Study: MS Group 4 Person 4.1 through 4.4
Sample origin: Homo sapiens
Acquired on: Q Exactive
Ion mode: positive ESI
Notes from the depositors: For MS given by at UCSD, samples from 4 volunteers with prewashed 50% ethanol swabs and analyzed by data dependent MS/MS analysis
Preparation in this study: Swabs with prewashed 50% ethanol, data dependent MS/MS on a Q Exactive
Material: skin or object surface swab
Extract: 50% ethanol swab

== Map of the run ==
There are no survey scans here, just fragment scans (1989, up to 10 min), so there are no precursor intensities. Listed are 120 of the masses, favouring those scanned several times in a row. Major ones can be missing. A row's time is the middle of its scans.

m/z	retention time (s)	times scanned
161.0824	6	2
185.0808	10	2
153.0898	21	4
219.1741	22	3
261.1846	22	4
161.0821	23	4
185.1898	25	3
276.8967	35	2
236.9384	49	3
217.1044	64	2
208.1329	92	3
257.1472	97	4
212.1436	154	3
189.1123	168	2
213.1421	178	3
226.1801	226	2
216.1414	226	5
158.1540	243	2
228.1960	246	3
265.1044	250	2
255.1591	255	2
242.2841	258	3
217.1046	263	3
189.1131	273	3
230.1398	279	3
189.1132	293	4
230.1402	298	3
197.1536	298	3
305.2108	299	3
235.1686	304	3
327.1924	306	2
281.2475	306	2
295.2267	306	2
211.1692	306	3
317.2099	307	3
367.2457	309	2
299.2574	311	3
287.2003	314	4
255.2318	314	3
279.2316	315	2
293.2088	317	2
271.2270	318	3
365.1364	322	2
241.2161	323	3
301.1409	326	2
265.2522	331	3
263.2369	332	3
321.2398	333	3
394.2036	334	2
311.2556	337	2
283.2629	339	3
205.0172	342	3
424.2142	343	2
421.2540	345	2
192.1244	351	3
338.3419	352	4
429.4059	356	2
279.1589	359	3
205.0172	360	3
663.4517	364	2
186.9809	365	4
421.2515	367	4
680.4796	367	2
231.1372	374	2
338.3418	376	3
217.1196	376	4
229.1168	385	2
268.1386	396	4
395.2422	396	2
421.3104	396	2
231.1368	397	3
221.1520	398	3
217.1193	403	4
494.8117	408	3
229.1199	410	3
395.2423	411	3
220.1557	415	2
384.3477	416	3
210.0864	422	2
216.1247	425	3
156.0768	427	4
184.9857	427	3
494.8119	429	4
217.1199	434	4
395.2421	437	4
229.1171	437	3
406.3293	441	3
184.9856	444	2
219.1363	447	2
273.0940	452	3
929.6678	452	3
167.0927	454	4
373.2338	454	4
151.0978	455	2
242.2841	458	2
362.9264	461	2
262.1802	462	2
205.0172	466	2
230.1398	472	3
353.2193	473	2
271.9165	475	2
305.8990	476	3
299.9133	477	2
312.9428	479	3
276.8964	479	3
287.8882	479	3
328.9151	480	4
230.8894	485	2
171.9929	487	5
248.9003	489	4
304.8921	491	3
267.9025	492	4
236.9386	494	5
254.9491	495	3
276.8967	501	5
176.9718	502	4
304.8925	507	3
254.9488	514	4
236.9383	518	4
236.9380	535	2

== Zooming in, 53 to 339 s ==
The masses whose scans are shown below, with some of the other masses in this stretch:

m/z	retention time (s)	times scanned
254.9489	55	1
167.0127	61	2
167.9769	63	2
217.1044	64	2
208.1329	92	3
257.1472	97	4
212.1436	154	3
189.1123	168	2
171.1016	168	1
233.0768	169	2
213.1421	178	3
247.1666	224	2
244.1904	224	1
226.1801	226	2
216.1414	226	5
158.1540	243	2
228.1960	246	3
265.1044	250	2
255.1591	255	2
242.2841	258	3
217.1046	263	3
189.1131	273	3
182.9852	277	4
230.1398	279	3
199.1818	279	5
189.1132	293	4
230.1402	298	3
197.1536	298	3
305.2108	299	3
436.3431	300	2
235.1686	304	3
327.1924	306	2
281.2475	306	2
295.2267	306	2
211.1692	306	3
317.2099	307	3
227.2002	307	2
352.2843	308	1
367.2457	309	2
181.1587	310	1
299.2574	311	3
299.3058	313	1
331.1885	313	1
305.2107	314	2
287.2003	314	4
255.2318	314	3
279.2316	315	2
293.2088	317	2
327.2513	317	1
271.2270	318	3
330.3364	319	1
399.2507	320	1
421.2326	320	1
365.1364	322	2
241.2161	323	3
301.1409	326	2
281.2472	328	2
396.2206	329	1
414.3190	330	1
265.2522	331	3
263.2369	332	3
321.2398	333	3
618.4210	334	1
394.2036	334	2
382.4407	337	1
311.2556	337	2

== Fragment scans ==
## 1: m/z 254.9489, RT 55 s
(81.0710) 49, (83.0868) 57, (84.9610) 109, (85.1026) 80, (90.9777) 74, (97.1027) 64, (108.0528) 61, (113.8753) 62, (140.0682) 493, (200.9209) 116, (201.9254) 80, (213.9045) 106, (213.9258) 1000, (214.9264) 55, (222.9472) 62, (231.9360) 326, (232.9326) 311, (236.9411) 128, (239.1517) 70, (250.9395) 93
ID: Reads as inorganic or metal-containing ion.

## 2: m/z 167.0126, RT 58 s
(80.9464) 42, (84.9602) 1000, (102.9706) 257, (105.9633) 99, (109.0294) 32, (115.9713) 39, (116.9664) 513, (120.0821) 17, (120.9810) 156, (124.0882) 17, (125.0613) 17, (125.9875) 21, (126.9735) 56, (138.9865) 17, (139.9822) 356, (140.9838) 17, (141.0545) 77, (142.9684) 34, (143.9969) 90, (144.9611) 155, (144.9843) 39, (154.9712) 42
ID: Reads as inorganic or metal-containing ion.

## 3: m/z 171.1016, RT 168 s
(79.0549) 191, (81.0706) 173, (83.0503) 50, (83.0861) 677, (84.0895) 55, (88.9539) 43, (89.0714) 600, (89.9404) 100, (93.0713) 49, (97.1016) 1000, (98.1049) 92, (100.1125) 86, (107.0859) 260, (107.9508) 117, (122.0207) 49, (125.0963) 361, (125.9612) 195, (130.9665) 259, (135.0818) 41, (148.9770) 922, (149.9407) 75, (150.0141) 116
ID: Likely formula C9H14O3 ([M+H]+, ion C9H15O3+).
Assigned peaks:
  m/z 79.0549 C6H7+ (loss of C3H8O3)
  m/z 81.0706 C6H9+ (loss of C3H6O3)
  m/z 83.0503 C5H7O+ (loss of C4H8O2)
  m/z 83.0861 C6H11+ (loss of C3H4O3)
  m/z 97.1016 C7H13+ (loss of C2H2O3)
  m/z 107.0859 C8H11+ (loss of CH2O2 + H2O)
  m/z 125.0963 C8H13O+ (loss of CH2O2)
  m/z 135.0818 C9H11O+ (loss of 2 H2O)

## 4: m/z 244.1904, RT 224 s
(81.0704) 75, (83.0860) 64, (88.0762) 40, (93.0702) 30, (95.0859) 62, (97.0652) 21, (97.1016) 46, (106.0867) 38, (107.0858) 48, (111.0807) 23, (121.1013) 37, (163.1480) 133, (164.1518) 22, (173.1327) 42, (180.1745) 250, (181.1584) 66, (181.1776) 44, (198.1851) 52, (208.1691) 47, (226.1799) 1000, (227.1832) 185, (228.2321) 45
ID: Composition C13H26NO3+; not identified further. This ion alone may not settle the call.

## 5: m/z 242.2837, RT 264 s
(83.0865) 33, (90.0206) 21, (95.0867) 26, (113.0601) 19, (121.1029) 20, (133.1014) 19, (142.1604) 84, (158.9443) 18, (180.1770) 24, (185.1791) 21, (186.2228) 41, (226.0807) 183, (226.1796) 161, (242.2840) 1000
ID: Tentative composition C16H36N+.

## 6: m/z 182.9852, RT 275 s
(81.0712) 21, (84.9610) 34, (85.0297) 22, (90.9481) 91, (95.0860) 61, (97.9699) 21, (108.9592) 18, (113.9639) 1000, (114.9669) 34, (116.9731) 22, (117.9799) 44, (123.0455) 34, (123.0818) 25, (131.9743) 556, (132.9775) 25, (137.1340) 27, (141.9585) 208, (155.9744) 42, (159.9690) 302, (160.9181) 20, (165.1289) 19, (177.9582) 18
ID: Reads as inorganic or metal-containing ion.

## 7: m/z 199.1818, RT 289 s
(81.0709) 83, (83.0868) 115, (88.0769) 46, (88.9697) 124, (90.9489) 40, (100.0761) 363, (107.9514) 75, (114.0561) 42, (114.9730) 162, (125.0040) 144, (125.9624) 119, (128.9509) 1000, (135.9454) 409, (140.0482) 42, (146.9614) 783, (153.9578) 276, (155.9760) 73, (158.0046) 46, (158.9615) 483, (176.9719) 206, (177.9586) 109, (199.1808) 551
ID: Low-mass fragments fit 100.0761 C5H10NO+, 81.0709 C6H9+.

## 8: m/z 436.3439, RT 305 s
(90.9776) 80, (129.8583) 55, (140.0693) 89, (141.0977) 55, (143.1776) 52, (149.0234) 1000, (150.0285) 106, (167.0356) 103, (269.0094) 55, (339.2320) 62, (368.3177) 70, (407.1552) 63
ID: Tentative composition C26H46NO4+.
Assigned peaks:
  m/z 149.0234 C8H5O3+
  m/z 368.3177 C22H42NO3+ (loss of C4H4O)

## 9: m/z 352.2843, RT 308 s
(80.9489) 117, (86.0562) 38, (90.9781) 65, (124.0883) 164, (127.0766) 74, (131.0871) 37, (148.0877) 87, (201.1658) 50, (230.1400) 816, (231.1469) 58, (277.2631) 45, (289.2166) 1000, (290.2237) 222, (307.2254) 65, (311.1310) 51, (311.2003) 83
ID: Low-mass fragments fit 148.0877 C8H10N3+, 127.0766 C7H11O2+.

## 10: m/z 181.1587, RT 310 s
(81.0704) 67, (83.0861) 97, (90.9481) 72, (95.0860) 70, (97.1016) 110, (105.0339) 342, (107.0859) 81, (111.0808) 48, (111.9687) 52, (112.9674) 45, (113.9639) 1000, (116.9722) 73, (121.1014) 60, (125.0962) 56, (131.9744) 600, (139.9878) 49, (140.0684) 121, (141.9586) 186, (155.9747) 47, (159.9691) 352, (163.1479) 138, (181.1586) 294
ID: Composition C12H21O+; not identified further. Some main peaks are unassigned, so the spectrum may be mixed.

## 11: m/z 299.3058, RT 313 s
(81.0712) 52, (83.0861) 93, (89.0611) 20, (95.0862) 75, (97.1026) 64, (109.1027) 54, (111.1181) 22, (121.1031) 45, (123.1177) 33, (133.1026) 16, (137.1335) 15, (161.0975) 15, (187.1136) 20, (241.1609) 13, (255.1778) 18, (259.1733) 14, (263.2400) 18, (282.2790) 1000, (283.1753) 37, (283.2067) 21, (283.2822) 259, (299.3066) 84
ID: Composition C18H39N2O+; not identified further. A better scan would help confirm this.

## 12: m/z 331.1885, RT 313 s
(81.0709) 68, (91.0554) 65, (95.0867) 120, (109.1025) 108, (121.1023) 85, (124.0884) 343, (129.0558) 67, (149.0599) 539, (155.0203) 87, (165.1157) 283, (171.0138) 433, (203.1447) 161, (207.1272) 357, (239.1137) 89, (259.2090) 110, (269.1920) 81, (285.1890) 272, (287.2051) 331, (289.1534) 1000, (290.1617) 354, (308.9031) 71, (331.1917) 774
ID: Tentative composition C20H27O4+. Some main peaks are unassigned, so the spectrum may be mixed.

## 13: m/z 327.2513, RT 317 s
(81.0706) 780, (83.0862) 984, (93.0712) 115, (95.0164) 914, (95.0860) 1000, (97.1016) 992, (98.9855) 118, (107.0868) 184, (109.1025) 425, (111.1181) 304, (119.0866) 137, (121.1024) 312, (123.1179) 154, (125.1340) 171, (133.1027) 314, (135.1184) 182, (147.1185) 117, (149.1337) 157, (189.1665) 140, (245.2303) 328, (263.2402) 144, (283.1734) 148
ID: Tentative composition C19H35O4+.
Assigned peaks:
  m/z 81.0706 C6H9+
  m/z 83.0862 C6H11+
  m/z 93.0712 C7H9+
  m/z 95.0860 C7H11+
  m/z 97.1016 C7H13+
  m/z 107.0868 C8H11+
  m/z 109.1025 C8H13+
  m/z 111.1181 C8H15+
  m/z 119.0866 C9H11+
  m/z 121.1024 C9H13+
  m/z 123.1179 C9H15+
  m/z 125.1340 C9H17+
  m/z 135.1184 C10H15+
  m/z 149.1337 C11H17+

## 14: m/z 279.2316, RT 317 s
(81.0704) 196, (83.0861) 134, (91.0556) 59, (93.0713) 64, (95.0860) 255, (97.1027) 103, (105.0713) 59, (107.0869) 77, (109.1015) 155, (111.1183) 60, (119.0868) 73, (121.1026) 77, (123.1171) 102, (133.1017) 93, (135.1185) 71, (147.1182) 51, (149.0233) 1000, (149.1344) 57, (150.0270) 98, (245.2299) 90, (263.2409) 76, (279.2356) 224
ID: Composition C18H31O2+; not identified further. A better scan would help confirm this.

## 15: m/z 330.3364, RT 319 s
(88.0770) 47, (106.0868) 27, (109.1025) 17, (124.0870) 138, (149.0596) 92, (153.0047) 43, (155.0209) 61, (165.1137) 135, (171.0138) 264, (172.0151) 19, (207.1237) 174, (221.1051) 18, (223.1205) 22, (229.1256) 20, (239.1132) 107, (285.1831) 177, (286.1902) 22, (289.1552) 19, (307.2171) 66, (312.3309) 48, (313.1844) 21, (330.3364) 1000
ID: Tentative composition C20H44NO2+. A better scan would help confirm this.

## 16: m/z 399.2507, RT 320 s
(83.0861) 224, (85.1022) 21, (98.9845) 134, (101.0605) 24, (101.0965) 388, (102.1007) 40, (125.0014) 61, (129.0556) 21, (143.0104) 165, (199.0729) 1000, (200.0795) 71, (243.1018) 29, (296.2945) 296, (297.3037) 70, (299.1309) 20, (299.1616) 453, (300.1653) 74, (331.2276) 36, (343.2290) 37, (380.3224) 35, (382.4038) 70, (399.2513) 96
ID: [M+H]+ of C18H39O7P, probably Tri(butoxyethyl)phosphate, CCCCOCCOP(=O)(OCCOCCCC)OCCOCCCC.
Candidates for C18H39O7P [M+H]+, with the chance of each:
  Tri(butoxyethyl)phosphate, CCCCOCCOP(=O)(OCCOCCCC)OCCOCCCC, p=90%
  something else, p=10%
Assigned peaks:
  m/z 83.0861 C6H11+
  m/z 98.9845 H4O4P+
  m/z 101.0965 C6H13O+ (*CCOCCCC)
  m/z 143.0104 C2H8O5P+
  m/z 199.0729 C6H16O5P+
  m/z 399.2513 precursor

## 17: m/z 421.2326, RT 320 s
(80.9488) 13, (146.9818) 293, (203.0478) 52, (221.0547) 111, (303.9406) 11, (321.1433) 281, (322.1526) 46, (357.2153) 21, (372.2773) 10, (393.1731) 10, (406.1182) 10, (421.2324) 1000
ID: Elutes with scan 16, and the two masses fit one molecule, C18H39O7P, as [M+H]+ there and [M+Na]+ here. That would make the ion C18H39NaO7P+.

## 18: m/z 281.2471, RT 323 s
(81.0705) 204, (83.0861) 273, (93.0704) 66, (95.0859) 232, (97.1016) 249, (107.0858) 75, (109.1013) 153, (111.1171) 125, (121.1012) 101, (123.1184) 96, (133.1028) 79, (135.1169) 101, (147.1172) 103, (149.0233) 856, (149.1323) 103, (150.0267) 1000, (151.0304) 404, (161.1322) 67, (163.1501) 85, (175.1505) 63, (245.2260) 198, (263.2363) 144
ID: Composition C18H33O2+; not identified further. Some main peaks are unassigned, so the spectrum may be mixed.

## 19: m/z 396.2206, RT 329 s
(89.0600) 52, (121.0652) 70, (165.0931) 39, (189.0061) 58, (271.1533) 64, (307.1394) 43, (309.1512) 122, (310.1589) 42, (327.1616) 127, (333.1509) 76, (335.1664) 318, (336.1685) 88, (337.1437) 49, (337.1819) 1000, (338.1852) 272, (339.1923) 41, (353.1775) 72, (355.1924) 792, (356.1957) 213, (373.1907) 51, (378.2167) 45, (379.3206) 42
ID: Low-mass fragments fit 121.0652 C8H9O+, 89.0600 C4H9O2+.

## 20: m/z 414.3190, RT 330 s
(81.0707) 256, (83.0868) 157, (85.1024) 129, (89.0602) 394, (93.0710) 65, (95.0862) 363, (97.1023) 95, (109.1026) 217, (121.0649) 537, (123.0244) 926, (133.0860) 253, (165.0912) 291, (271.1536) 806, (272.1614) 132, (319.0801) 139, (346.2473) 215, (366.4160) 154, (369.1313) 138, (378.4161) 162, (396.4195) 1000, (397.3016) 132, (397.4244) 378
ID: Tentative composition C23H44NO5+. A better scan would help confirm this.
Candidates for C23H40O5 [M+NH4]+, with the chance of each:
  CCCCCCC(C)(C)c1ccc(OCCOCCOCCOCCO)cc1, p=21%
  something else, p=79%
Assigned peaks:
  m/z 81.0707 C6H9+
  m/z 83.0868 C6H11+
  m/z 85.1024 C6H13+
  m/z 93.0710 C7H9+
  m/z 95.0862 C7H11+
  m/z 97.1023 C7H13+
  m/z 109.1026 C8H13+
  m/z 121.0649 C8H9O+
  m/z 165.0912 C10H13O2+

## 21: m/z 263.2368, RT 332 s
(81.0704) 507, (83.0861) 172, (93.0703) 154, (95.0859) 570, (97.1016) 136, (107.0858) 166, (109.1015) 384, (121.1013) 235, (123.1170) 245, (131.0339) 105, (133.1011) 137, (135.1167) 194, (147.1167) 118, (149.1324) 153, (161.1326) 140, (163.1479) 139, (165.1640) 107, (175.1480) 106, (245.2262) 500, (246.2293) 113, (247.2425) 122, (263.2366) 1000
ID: Likely formula C18H32O2 ([M+H-H2O]+, ion C18H31O+). Class: Fatty Acyls.
Assigned peaks:
  m/z 81.0704 C6H9+
  m/z 83.0861 C6H11+
  m/z 93.0703 C7H9+
  m/z 95.0859 C7H11+
  m/z 97.1016 C7H13+
  m/z 107.0858 C8H11+
  m/z 109.1015 C8H13+
  m/z 121.1013 C9H13+
  m/z 123.1170 C9H15+
  m/z 133.1011 C10H13+
  m/z 135.1167 C10H15+
  m/z 147.1167 C11H15+
  m/z 149.1324 C11H17+
  m/z 161.1326 C12H17+
  m/z 163.1479 C12H19+
  m/z 165.1640 C12H21+ (loss of C6H10O)
  m/z 175.1480 C13H19+ (loss of C5H12O)
  m/z 263.2366 precursor

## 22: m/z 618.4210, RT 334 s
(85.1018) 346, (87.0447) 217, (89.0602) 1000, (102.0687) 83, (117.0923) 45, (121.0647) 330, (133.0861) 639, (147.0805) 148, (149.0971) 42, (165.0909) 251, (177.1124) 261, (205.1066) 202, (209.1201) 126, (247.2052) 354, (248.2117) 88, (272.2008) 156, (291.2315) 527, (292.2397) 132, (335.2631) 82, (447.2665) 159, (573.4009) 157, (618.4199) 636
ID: Neutral losses: CH3NO to 573.4009. Low-mass fragments fit 89.0602 C4H9O2+, 87.0447 C4H7O2+, 85.1018 C6H13+. Often a marker: 89.0602 (polyethylene glycol unit); isomers are possible.

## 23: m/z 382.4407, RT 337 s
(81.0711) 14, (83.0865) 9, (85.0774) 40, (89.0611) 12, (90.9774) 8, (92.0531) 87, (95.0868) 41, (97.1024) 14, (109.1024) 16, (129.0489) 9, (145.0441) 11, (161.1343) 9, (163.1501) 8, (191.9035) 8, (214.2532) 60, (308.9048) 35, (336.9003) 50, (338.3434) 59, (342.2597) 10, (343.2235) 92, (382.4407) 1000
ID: Tentative composition C26H56N+.

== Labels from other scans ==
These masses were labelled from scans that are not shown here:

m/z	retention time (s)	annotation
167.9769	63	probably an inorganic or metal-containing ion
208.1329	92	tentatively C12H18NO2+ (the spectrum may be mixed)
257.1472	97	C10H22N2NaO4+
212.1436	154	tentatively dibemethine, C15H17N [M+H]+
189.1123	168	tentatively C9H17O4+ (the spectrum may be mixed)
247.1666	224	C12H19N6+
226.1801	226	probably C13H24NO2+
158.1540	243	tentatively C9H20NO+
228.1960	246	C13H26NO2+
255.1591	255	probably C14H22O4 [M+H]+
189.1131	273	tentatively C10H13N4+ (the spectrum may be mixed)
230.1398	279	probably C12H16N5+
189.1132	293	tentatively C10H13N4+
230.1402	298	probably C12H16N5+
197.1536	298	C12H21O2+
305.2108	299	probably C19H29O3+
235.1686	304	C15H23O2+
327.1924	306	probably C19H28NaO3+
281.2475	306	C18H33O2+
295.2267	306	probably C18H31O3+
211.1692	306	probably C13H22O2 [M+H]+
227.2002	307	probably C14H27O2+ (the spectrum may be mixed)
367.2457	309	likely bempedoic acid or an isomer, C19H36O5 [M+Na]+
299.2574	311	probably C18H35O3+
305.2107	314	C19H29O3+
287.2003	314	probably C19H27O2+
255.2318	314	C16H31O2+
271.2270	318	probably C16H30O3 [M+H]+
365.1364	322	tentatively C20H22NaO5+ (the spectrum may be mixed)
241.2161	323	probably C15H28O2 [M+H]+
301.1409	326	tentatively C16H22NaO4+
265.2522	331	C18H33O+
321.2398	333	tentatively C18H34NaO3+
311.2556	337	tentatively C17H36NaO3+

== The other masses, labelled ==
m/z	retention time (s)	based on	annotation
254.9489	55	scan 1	probably an inorganic or metal-containing ion
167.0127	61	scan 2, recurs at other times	probably an inorganic or metal-containing ion (perhaps background, or a peak's tail)
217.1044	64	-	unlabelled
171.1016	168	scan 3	probably C9H14O3 [M+H]+
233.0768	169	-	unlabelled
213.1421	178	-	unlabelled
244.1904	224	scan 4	probably C13H26NO3+
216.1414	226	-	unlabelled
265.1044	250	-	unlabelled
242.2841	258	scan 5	tentatively C16H36N+
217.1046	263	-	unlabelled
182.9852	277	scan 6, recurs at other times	probably an inorganic or metal-containing ion (perhaps background, or a peak's tail)
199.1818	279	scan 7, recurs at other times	unlabelled (perhaps background, or a peak's tail)
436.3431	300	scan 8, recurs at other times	tentatively C26H46NO4+ (perhaps background, or a peak's tail)
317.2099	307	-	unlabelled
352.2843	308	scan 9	unlabelled
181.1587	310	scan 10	probably C12H21O+ (the spectrum may be mixed)
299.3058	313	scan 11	probably C18H39N2O+
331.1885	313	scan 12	tentatively C20H27O4+ (the spectrum may be mixed)
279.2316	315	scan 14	probably C18H31O2+
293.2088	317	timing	probably [M+Na]+ of the molecule that gives 271.2270 (C16H30O3)
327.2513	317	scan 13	tentatively C19H35O4+
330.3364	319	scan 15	tentatively C20H44NO2+
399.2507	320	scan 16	likely Tri(butoxyethyl)phosphate, C18H39O7P [M+H]+, usually a lab contaminant
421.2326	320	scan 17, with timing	probably [M+Na]+ of the molecule that gives 399.2507 (likely Tri(butoxyethyl)phosphate), usually a lab contaminant
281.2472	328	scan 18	probably C18H33O2+ (the spectrum may be mixed)
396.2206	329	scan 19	unlabelled
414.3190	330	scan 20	tentatively C23H44NO5+
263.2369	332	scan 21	probably C18H32O2 [M+H-H2O]+
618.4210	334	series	probably a PEG-type polymer or detergent, in a series 44.026 Da apart in neutral mass
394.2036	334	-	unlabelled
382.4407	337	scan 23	tentatively C26H56N+

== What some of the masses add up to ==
- At 318 s, 2 masses probably come from one molecule, C16H30O3: 271.2270 [M+H]+ and 293.2088 [M+Na]+.
- At 320 s, 2 masses probably come from one molecule, likely Tri(butoxyethyl)phosphate (C18H39O7P), usually a lab contaminant: 399.2507 [M+H]+ and 421.2326 [M+Na]+.